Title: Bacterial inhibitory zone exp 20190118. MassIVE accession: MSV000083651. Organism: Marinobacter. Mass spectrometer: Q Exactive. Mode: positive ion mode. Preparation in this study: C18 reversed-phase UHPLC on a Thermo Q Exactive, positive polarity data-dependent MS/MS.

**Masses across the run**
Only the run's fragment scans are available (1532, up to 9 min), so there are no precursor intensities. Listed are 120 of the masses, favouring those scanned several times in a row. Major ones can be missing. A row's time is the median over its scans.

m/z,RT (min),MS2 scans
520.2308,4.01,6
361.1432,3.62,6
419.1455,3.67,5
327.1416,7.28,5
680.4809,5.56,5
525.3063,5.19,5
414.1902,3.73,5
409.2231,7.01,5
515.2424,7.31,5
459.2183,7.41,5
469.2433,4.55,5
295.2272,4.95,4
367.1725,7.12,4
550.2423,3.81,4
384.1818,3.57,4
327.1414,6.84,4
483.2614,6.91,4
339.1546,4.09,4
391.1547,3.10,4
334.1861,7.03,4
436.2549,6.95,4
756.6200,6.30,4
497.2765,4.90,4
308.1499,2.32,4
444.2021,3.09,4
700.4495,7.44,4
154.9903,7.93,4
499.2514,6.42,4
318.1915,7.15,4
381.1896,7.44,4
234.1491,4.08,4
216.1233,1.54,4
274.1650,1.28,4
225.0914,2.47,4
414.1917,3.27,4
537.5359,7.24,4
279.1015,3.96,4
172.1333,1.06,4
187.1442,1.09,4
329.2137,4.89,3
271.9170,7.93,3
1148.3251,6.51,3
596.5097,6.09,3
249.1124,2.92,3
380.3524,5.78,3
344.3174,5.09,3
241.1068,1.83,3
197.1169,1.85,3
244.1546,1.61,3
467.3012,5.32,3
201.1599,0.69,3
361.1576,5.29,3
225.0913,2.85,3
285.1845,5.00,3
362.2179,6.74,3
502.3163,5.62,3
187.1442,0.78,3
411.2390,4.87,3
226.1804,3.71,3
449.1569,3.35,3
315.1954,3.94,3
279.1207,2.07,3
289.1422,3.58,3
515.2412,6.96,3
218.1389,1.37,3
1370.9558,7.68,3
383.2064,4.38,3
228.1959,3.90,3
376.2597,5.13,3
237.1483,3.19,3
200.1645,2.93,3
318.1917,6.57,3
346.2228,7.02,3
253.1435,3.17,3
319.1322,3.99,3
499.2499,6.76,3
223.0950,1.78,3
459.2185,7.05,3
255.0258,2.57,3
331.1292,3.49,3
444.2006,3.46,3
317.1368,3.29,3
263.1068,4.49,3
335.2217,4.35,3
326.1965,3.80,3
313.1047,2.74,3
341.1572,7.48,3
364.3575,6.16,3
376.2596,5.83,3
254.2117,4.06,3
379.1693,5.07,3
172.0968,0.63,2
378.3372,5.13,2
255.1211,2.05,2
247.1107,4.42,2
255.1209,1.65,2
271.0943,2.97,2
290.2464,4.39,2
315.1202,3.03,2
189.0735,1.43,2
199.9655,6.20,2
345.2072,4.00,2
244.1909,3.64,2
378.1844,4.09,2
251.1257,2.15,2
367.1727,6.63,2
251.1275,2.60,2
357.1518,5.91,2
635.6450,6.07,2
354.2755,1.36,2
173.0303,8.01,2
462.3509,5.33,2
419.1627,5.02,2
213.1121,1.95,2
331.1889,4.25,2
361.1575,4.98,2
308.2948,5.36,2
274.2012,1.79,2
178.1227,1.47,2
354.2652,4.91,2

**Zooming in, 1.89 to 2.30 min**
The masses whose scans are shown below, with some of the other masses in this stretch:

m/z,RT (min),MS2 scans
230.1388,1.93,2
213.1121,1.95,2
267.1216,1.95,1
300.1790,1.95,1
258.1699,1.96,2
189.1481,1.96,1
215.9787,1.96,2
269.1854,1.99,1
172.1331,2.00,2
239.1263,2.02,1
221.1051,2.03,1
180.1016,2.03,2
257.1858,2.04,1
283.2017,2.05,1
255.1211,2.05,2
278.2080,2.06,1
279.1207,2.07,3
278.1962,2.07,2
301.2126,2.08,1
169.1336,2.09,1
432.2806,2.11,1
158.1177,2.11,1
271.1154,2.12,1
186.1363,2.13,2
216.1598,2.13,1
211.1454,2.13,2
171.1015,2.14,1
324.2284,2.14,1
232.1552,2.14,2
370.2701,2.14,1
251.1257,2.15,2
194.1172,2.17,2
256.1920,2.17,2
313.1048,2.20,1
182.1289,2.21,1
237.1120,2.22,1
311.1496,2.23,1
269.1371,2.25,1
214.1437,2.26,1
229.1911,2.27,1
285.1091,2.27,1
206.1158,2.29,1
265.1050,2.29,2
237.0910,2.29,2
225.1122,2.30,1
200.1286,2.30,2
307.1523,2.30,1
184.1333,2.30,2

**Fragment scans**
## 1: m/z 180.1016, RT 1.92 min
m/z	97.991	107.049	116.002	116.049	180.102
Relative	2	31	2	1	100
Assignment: Ion formula C10H14NO2+; adduct and structure open.
Assigned peaks: m/z 180.102 C10H14NO2+ (precursor) | m/z 107.049 C7H7O+

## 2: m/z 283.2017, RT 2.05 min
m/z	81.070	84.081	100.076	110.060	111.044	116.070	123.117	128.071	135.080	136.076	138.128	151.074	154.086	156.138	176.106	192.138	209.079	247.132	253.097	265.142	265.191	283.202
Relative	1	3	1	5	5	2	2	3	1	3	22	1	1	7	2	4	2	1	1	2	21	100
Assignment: Ion formula C15H27N2O3+; adduct and structure open.
Assigned peaks: m/z 283.202 C15H27N2O3+ (precursor) | m/z 265.191 C15H25N2O2+ | m/z 192.138 C12H18NO+ | m/z 156.138 C9H18NO+ | m/z 154.086 C8H12NO2+ | m/z 151.074 C9H11O2+ | m/z 138.128 C9H16N+ | m/z 136.076 C8H10NO+ | m/z 135.080 C9H11O+ | m/z 128.071 C6H10NO2+ | m/z 123.117 C9H15+ | m/z 116.070 C5H10NO2+ | m/z 111.044 C6H7O2+ | m/z 110.060 C6H8NO+ | m/z 100.076 C5H10NO+ | m/z 84.081 C5H10N+ | m/z 81.070 C6H9+

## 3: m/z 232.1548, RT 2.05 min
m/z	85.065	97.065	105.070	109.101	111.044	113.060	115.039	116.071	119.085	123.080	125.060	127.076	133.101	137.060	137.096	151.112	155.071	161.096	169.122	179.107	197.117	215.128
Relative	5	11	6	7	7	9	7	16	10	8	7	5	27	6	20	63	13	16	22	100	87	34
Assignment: Ion formula C11H22NO4+; adduct and structure open.
Assigned peaks: m/z 215.128 C11H19O4+ | m/z 197.117 C11H17O3+ | m/z 179.107 C11H15O2+ | m/z 169.122 C10H17O2+ | m/z 161.096 C11H13O+ | m/z 155.071 C8H11O3+ | m/z 151.112 C10H15O+ | m/z 137.096 C9H13O+ | m/z 137.060 C8H9O2+ | m/z 133.101 C10H13+ | m/z 127.076 C7H11O2+ | m/z 125.060 C7H9O2+ | m/z 123.080 C8H11O+ | m/z 119.085 C9H11+ | m/z 115.039 C5H7O3+ | m/z 113.060 C6H9O2+ | m/z 111.044 C6H7O2+ | m/z 109.101 C8H13+ | m/z 105.070 C8H9+ | m/z 97.065 C6H9O+ | m/z 85.065 C5H9O+

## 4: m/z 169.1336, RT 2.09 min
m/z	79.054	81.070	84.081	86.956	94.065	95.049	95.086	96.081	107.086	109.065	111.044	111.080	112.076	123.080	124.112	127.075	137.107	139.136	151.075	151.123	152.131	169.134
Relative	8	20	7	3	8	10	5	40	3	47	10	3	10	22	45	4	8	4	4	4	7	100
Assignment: Likely formula C9H16N2O ([M+H]+, ion C9H17N2O+).
Assigned peaks: m/z 169.134 C9H17N2O+ (precursor) | m/z 151.123 C9H15N2+ | m/z 137.107 C8H13N2+ | m/z 124.112 C8H14N+ | m/z 123.080 C8H11O+ | m/z 112.076 C6H10NO+ | m/z 111.080 C7H11O+ | m/z 109.065 C7H9O+ | m/z 107.086 C8H11+ | m/z 96.081 C6H10N+ | m/z 95.086 C7H11+ | m/z 95.049 C6H7O+ | m/z 94.065 C6H8N+ | m/z 84.081 C5H10N+ | m/z 81.070 C6H9+ | m/z 79.054 C6H7+

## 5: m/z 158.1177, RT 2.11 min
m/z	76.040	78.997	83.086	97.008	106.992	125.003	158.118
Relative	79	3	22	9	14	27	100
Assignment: Likely formula C8H15NO2 ([M+H]+, ion C8H16NO2+). Class: Carboxylic acids and derivatives.
Possible structures for C8H15NO2 [M+H]+ (probability): N-cyclohexylglycine, O=C(O)CNC1CCCCC1, p=38% | none of these, p=62%
Assigned peaks: m/z 158.118 C8H16NO2+ (precursor) | m/z 83.086 C6H11+ | m/z 76.040 C2H6NO2+

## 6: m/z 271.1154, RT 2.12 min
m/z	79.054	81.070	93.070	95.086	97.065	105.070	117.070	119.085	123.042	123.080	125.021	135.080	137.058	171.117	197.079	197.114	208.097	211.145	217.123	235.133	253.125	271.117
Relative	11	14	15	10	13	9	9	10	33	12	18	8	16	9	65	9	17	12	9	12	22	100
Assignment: Best ion formula, uncertain: C11H20NaO6+. The call may need more than this one scan.
Assigned peaks: m/z 271.117 C11H20NaO6+ (precursor) | m/z 197.114 C9H18NaO3+ | m/z 197.079 C8H14NaO4+ | m/z 135.080 C9H11O+ | m/z 125.021 C4H6NaO3+ | m/z 123.080 C8H11O+ | m/z 123.042 C5H8NaO2+ | m/z 119.085 C9H11+ | m/z 117.070 C9H9+ | m/z 105.070 C8H9+ | m/z 97.065 C6H9O+ | m/z 95.086 C7H11+ | m/z 93.070 C7H9+ | m/z 81.070 C6H9+ | m/z 79.054 C6H7+

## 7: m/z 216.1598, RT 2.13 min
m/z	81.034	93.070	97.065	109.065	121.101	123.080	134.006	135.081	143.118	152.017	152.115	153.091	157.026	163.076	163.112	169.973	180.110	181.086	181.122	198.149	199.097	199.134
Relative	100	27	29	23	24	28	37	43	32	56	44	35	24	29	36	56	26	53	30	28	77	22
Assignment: Best ion formula, uncertain: C11H22NO3+.
Assigned peaks: m/z 199.134 C11H19O3+ | m/z 198.149 C11H20NO2+ | m/z 181.122 C11H17O2+ | m/z 163.112 C11H15O+ | m/z 153.091 C9H13O2+ | m/z 135.081 C9H11O+ | m/z 123.080 C8H11O+ | m/z 121.101 C9H13+ | m/z 109.065 C7H9O+ | m/z 97.065 C6H9O+ | m/z 93.070 C7H9+ | m/z 81.034 C5H5O+

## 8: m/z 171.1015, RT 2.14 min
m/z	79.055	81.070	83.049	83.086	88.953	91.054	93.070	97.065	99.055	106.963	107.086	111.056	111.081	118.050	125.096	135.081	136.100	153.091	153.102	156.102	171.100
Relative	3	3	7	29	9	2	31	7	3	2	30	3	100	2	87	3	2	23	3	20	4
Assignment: Likely formula C9H14O3 ([M+H]+, ion C9H15O3+).
Assigned peaks: m/z 171.100 C9H15O3+ (precursor) | m/z 153.091 C9H13O2+ | m/z 125.096 C8H13O+ | m/z 111.081 C7H11O+ | m/z 107.086 C8H11+ | m/z 97.065 C6H9O+ | m/z 93.070 C7H9+ | m/z 83.086 C6H11+ | m/z 83.049 C5H7O+

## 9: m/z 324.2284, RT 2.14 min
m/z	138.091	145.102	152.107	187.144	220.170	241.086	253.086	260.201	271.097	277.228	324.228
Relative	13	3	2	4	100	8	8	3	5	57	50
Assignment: Best ion formula, uncertain: C17H30N3O3+.
Assigned peaks: m/z 324.228 C17H30N3O3+ (precursor) | m/z 220.170 C14H22NO+ | m/z 138.091 C8H12NO+

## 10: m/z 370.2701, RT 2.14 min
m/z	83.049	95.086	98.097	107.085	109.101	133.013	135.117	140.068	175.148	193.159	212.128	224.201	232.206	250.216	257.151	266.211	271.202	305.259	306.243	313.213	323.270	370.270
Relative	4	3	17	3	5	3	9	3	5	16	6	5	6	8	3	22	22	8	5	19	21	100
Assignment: Likely formula C19H35N3O4 ([M+H]+, ion C19H36N3O4+).
Assigned peaks: m/z 370.270 C19H36N3O4+ (precursor) | m/z 313.213 C16H29N2O4+ | m/z 271.202 C14H27N2O3+ | m/z 266.211 C16H28NO2+ | m/z 257.151 C12H21N2O4+ | m/z 250.216 C16H28NO+ | m/z 232.206 C16H26N+ | m/z 224.201 C14H26NO+ | m/z 212.128 C11H18NO3+ | m/z 193.159 C13H21O+ | m/z 175.148 C13H19+ | m/z 135.117 C10H15+ | m/z 109.101 C8H13+ | m/z 107.085 C8H11+ | m/z 98.097 C6H12N+ | m/z 95.086 C7H11+ | m/z 83.049 C5H7O+

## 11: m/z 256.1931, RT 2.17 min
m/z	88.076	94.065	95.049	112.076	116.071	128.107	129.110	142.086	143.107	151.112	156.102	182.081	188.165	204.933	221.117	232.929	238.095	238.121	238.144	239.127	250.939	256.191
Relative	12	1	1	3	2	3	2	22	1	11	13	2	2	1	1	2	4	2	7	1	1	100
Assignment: Ion formula C14H26NO3+; adduct and structure open.
Assigned peaks: m/z 256.191 C14H26NO3+ (precursor) | m/z 188.165 C10H22NO2+ | m/z 156.102 C8H14NO2+ | m/z 151.112 C10H15O+ | m/z 143.107 C8H15O2+ | m/z 142.086 C7H12NO2+ | m/z 128.107 C7H14NO+ | m/z 116.071 C5H10NO2+ | m/z 112.076 C6H10NO+ | m/z 95.049 C6H7O+ | m/z 94.065 C6H8N+ | m/z 88.076 C4H10NO+

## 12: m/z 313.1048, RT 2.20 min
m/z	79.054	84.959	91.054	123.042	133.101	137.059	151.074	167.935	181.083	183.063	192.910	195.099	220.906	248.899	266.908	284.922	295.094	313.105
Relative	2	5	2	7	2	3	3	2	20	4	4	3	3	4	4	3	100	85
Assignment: Ion formula C16H18NaO5+; adduct and structure open. Another ion of the same compound would help confirm this.
Assigned peaks: m/z 313.105 C16H18NaO5+ (precursor) | m/z 295.094 C16H16NaO4+ | m/z 183.063 C7H12NaO4+ | m/z 181.083 C8H14NaO3+ | m/z 123.042 C5H8NaO2+

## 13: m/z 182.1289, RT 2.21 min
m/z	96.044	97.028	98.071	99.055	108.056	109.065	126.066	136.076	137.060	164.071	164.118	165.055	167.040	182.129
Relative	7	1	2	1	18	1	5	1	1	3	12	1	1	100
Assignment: Likely formula C9H15N3O ([M+H]+, ion C9H16N3O+).
Assigned peaks: m/z 182.129 C9H16N3O+ (precursor) | m/z 164.118 C9H14N3+ | m/z 136.076 C8H10NO+ | m/z 126.066 C5H8N3O+ | m/z 108.056 C5H6N3+ | m/z 99.055 C4H7N2O+ | m/z 98.071 C4H8N3+ | m/z 96.044 C5H6NO+

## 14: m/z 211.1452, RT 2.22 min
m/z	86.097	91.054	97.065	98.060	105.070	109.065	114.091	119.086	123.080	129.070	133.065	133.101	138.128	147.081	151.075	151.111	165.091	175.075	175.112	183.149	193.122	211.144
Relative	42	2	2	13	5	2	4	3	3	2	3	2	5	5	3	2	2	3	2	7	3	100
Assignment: Likely formula C11H18N2O2 ([M+H]+, ion C11H19N2O2+). Class: Carboxylic acids and derivatives.
Assigned peaks: m/z 211.144 C11H19N2O2+ (precursor) | m/z 183.149 C10H19N2O+ | m/z 165.091 C10H13O2+ | m/z 151.111 C10H15O+ | m/z 151.075 C9H11O2+ | m/z 147.081 C10H11O+ | m/z 138.128 C9H16N+ | m/z 133.101 C10H13+ | m/z 133.065 C9H9O+ | m/z 129.070 C10H9+ | m/z 123.080 C8H11O+ | m/z 119.086 C9H11+ | m/z 114.091 C6H12NO+ | m/z 109.065 C7H9O+ | m/z 105.070 C8H9+ | m/z 98.060 C5H8NO+ | m/z 97.065 C6H9O+ | m/z 91.054 C7H7+ | m/z 86.097 C5H12N+

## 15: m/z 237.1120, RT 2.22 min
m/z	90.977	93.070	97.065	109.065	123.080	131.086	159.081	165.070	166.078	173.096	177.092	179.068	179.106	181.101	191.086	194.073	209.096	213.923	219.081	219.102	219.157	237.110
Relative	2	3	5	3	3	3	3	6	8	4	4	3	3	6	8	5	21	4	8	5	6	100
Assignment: Best ion formula, uncertain: C13H17O4+.
Assigned peaks: m/z 237.110 C13H17O4+ (precursor) | m/z 219.102 C13H15O3+ | m/z 179.106 C11H15O2+ | m/z 177.092 C11H13O2+ | m/z 173.096 C12H13O+ | m/z 165.070 C13H9+ | m/z 159.081 C11H11O+ | m/z 131.086 C10H11+ | m/z 123.080 C8H11O+ | m/z 109.065 C7H9O+ | m/z 97.065 C6H9O+ | m/z 93.070 C7H9+

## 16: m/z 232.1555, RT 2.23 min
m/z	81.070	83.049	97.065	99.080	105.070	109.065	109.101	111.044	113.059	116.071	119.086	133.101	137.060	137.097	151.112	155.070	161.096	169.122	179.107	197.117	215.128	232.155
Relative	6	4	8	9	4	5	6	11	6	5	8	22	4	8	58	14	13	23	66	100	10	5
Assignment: Likely formula C11H18O4 ([M+NH4]+, ion C11H22NO4+).
Assigned peaks: m/z 232.155 C11H22NO4+ (precursor) | m/z 215.128 C11H19O4+ | m/z 197.117 C11H17O3+ | m/z 179.107 C11H15O2+ | m/z 169.122 C10H17O2+ | m/z 161.096 C11H13O+ | m/z 155.070 C8H11O3+ | m/z 151.112 C10H15O+ | m/z 137.097 C9H13O+ | m/z 137.060 C8H9O2+ | m/z 133.101 C10H13+ | m/z 119.086 C9H11+ | m/z 113.059 C6H9O2+ | m/z 111.044 C6H7O2+ | m/z 109.101 C8H13+ | m/z 109.065 C7H9O+ | m/z 105.070 C8H9+ | m/z 99.080 C6H11O+ | m/z 97.065 C6H9O+ | m/z 83.049 C5H7O+ | m/z 81.070 C6H9+

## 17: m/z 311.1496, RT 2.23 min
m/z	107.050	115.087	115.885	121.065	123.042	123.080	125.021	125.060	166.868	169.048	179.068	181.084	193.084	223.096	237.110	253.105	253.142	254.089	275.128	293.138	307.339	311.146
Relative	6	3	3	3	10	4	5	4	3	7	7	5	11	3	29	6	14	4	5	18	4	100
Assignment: Likely formula C16H22O6 ([M+H]+, ion C16H23O6+).
Possible structures for C16H22O6 [M+H]+ (probability): trepibutone, CCOc1cc(OCC)c(C(=O)CCC(=O)O)cc1OCC, p=17% | none of these, p=83%
Assigned peaks: m/z 311.146 C16H23O6+ (precursor) | m/z 293.138 C16H21O5+ | m/z 275.128 C16H19O4+ | m/z 253.142 C14H21O4+ | m/z 253.105 C13H17O5+ | m/z 237.110 C13H17O4+ | m/z 223.096 C12H15O4+ | m/z 181.084 C10H13O3+ | m/z 125.060 C7H9O2+ | m/z 123.080 C8H11O+ | m/z 121.065 C8H9O+ | m/z 107.050 C7H7O+

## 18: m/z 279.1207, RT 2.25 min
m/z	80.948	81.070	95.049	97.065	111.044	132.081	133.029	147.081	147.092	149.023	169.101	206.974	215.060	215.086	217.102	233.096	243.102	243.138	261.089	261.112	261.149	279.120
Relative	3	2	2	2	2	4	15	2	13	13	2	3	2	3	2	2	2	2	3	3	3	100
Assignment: Best ion formula, uncertain: C15H19O5+. A better scan would help confirm this.
Assigned peaks: m/z 279.120 C15H19O5+ (precursor) | m/z 261.112 C15H17O4+ | m/z 243.102 C15H15O3+ | m/z 169.101 C13H13+ | m/z 149.023 C8H5O3+ | m/z 147.081 C10H11O+ | m/z 133.029 C8H5O2+ | m/z 111.044 C6H7O2+ | m/z 97.065 C6H9O+ | m/z 95.049 C6H7O+ | m/z 81.070 C6H9+

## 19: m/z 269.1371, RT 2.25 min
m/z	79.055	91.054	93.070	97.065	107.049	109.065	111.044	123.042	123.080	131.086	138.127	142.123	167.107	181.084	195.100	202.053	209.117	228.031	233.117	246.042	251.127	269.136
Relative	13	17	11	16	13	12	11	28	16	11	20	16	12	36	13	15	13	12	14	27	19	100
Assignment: Best ion formula, uncertain: C12H22NaO5+. Another ion of the same compound would help confirm this.
Assigned peaks: m/z 269.136 C12H22NaO5+ (precursor) | m/z 251.127 C12H20NaO4+ | m/z 209.117 C12H17O3+ | m/z 195.100 C9H16NaO3+ | m/z 181.084 C8H14NaO3+ | m/z 167.107 C10H15O2+ | m/z 131.086 C10H11+ | m/z 123.080 C8H11O+ | m/z 123.042 C5H8NaO2+ | m/z 111.044 C6H7O2+ | m/z 109.065 C7H9O+ | m/z 107.049 C7H7O+ | m/z 97.065 C6H9O+ | m/z 93.070 C7H9+ | m/z 91.054 C7H7+ | m/z 79.055 C6H7+

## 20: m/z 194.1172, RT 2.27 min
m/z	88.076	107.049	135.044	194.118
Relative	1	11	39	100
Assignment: Ion formula C11H16NO2+; adduct and structure open.
Assigned peaks: m/z 194.118 C11H16NO2+ (precursor) | m/z 135.044 C8H7O2+ | m/z 107.049 C7H7O+

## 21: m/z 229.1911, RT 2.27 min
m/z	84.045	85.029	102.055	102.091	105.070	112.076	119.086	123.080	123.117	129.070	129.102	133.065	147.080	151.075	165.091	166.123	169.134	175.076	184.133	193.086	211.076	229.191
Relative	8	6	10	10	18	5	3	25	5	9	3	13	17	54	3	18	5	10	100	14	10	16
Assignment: Neutral losses: C2H7N to 184.133. By mass alone: 102.055 C4H8NO2+, 85.029 C4H5O2+, 84.045 C4H6NO+. No confident formula. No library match.

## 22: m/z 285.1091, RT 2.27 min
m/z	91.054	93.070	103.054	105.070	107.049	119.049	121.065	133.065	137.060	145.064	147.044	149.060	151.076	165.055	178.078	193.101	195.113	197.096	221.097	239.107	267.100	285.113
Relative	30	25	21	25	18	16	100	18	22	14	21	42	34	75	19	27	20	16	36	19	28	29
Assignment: Best ion formula, uncertain: C17H17O4+. A better scan would help confirm this.
Possible structures for C17H16O4 [M+H]+ (probability): 3,9-Dimethoxypterocarpan, COc1ccc2c(c1)OC1c3ccc(OC)cc3OCC21, p=10% | none of these, p=90%
Assigned peaks: m/z 285.113 C17H17O4+ (precursor) | m/z 267.100 C17H15O3+ | m/z 239.107 C16H15O2+ | m/z 221.097 C16H13O+ | m/z 197.096 C14H13O+ | m/z 193.101 C15H13+ | m/z 165.055 C9H9O3+ | m/z 151.076 C9H11O2+ | m/z 149.060 C9H9O2+ | m/z 147.044 C9H7O2+ | m/z 145.064 C10H9O+ | m/z 137.060 C8H9O2+ | m/z 133.065 C9H9O+ | m/z 121.065 C8H9O+ | m/z 119.049 C8H7O+ | m/z 107.049 C7H7O+ | m/z 105.070 C8H9+ | m/z 103.054 C8H7+ | m/z 93.070 C7H9+ | m/z 91.054 C7H7+

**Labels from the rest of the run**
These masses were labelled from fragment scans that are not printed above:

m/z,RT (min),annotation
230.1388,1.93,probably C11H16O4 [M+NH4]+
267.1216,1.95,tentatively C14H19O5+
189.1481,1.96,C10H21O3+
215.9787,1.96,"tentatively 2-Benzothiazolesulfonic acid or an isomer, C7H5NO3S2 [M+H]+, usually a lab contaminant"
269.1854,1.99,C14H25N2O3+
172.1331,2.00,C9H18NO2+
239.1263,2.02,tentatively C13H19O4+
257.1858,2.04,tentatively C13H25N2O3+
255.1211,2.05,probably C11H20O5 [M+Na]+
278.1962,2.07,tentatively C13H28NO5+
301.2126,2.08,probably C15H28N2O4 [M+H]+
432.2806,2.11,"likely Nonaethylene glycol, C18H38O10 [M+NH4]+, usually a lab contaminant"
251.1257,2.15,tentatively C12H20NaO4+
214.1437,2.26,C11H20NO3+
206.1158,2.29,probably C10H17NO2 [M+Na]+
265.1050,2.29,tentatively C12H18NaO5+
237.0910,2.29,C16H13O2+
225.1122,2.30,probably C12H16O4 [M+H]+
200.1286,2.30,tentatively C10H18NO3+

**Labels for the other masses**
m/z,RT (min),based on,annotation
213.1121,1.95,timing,probably [M+H]+ of the molecule that gives 230.1388 (C11H16O4)
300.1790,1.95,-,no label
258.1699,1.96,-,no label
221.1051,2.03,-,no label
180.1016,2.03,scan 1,C10H14NO2+
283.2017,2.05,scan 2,C15H27N2O3+
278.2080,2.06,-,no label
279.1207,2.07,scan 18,tentatively C15H19O5+
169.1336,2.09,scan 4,probably C9H16N2O [M+H]+
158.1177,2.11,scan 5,probably C8H15NO2 [M+H]+
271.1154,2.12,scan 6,tentatively C11H20NaO6+
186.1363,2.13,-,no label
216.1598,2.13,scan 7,tentatively C11H22NO3+
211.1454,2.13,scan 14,probably C11H18N2O2 [M+H]+
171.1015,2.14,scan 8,probably C9H14O3 [M+H]+
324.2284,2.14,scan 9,tentatively C17H30N3O3+
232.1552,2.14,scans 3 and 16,probably C11H18O4 [M+NH4]+
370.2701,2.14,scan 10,probably C19H35N3O4 [M+H]+
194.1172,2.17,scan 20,C11H16NO2+
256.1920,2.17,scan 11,C14H26NO3+
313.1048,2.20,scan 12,probably C16H18NaO5+
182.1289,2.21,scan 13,probably C9H15N3O [M+H]+
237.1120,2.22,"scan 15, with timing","tentatively C13H17O4+, though it may just be [M+Na]+ of the molecule that gives 232.1552 (C11H18O4)"
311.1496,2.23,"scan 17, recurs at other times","probably C16H22O6 [M+H]+ (perhaps background, or a peak's tail)"
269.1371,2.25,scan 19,tentatively C12H22NaO5+
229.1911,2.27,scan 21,no label
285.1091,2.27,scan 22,tentatively C17H17O4+
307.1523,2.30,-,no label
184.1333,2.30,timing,probably [M+H]+ of the molecule that gives 206.1158 (C10H17NO2)

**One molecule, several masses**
- At 1.93 min, 2 masses probably come from one molecule, C11H16O4: 230.1388 [M+NH4]+ and 213.1121 [M+H]+.
- At 2.29 min, 2 masses probably come from one molecule, C10H17NO2: 206.1158 [M+Na]+ and 184.1333 [M+H]+.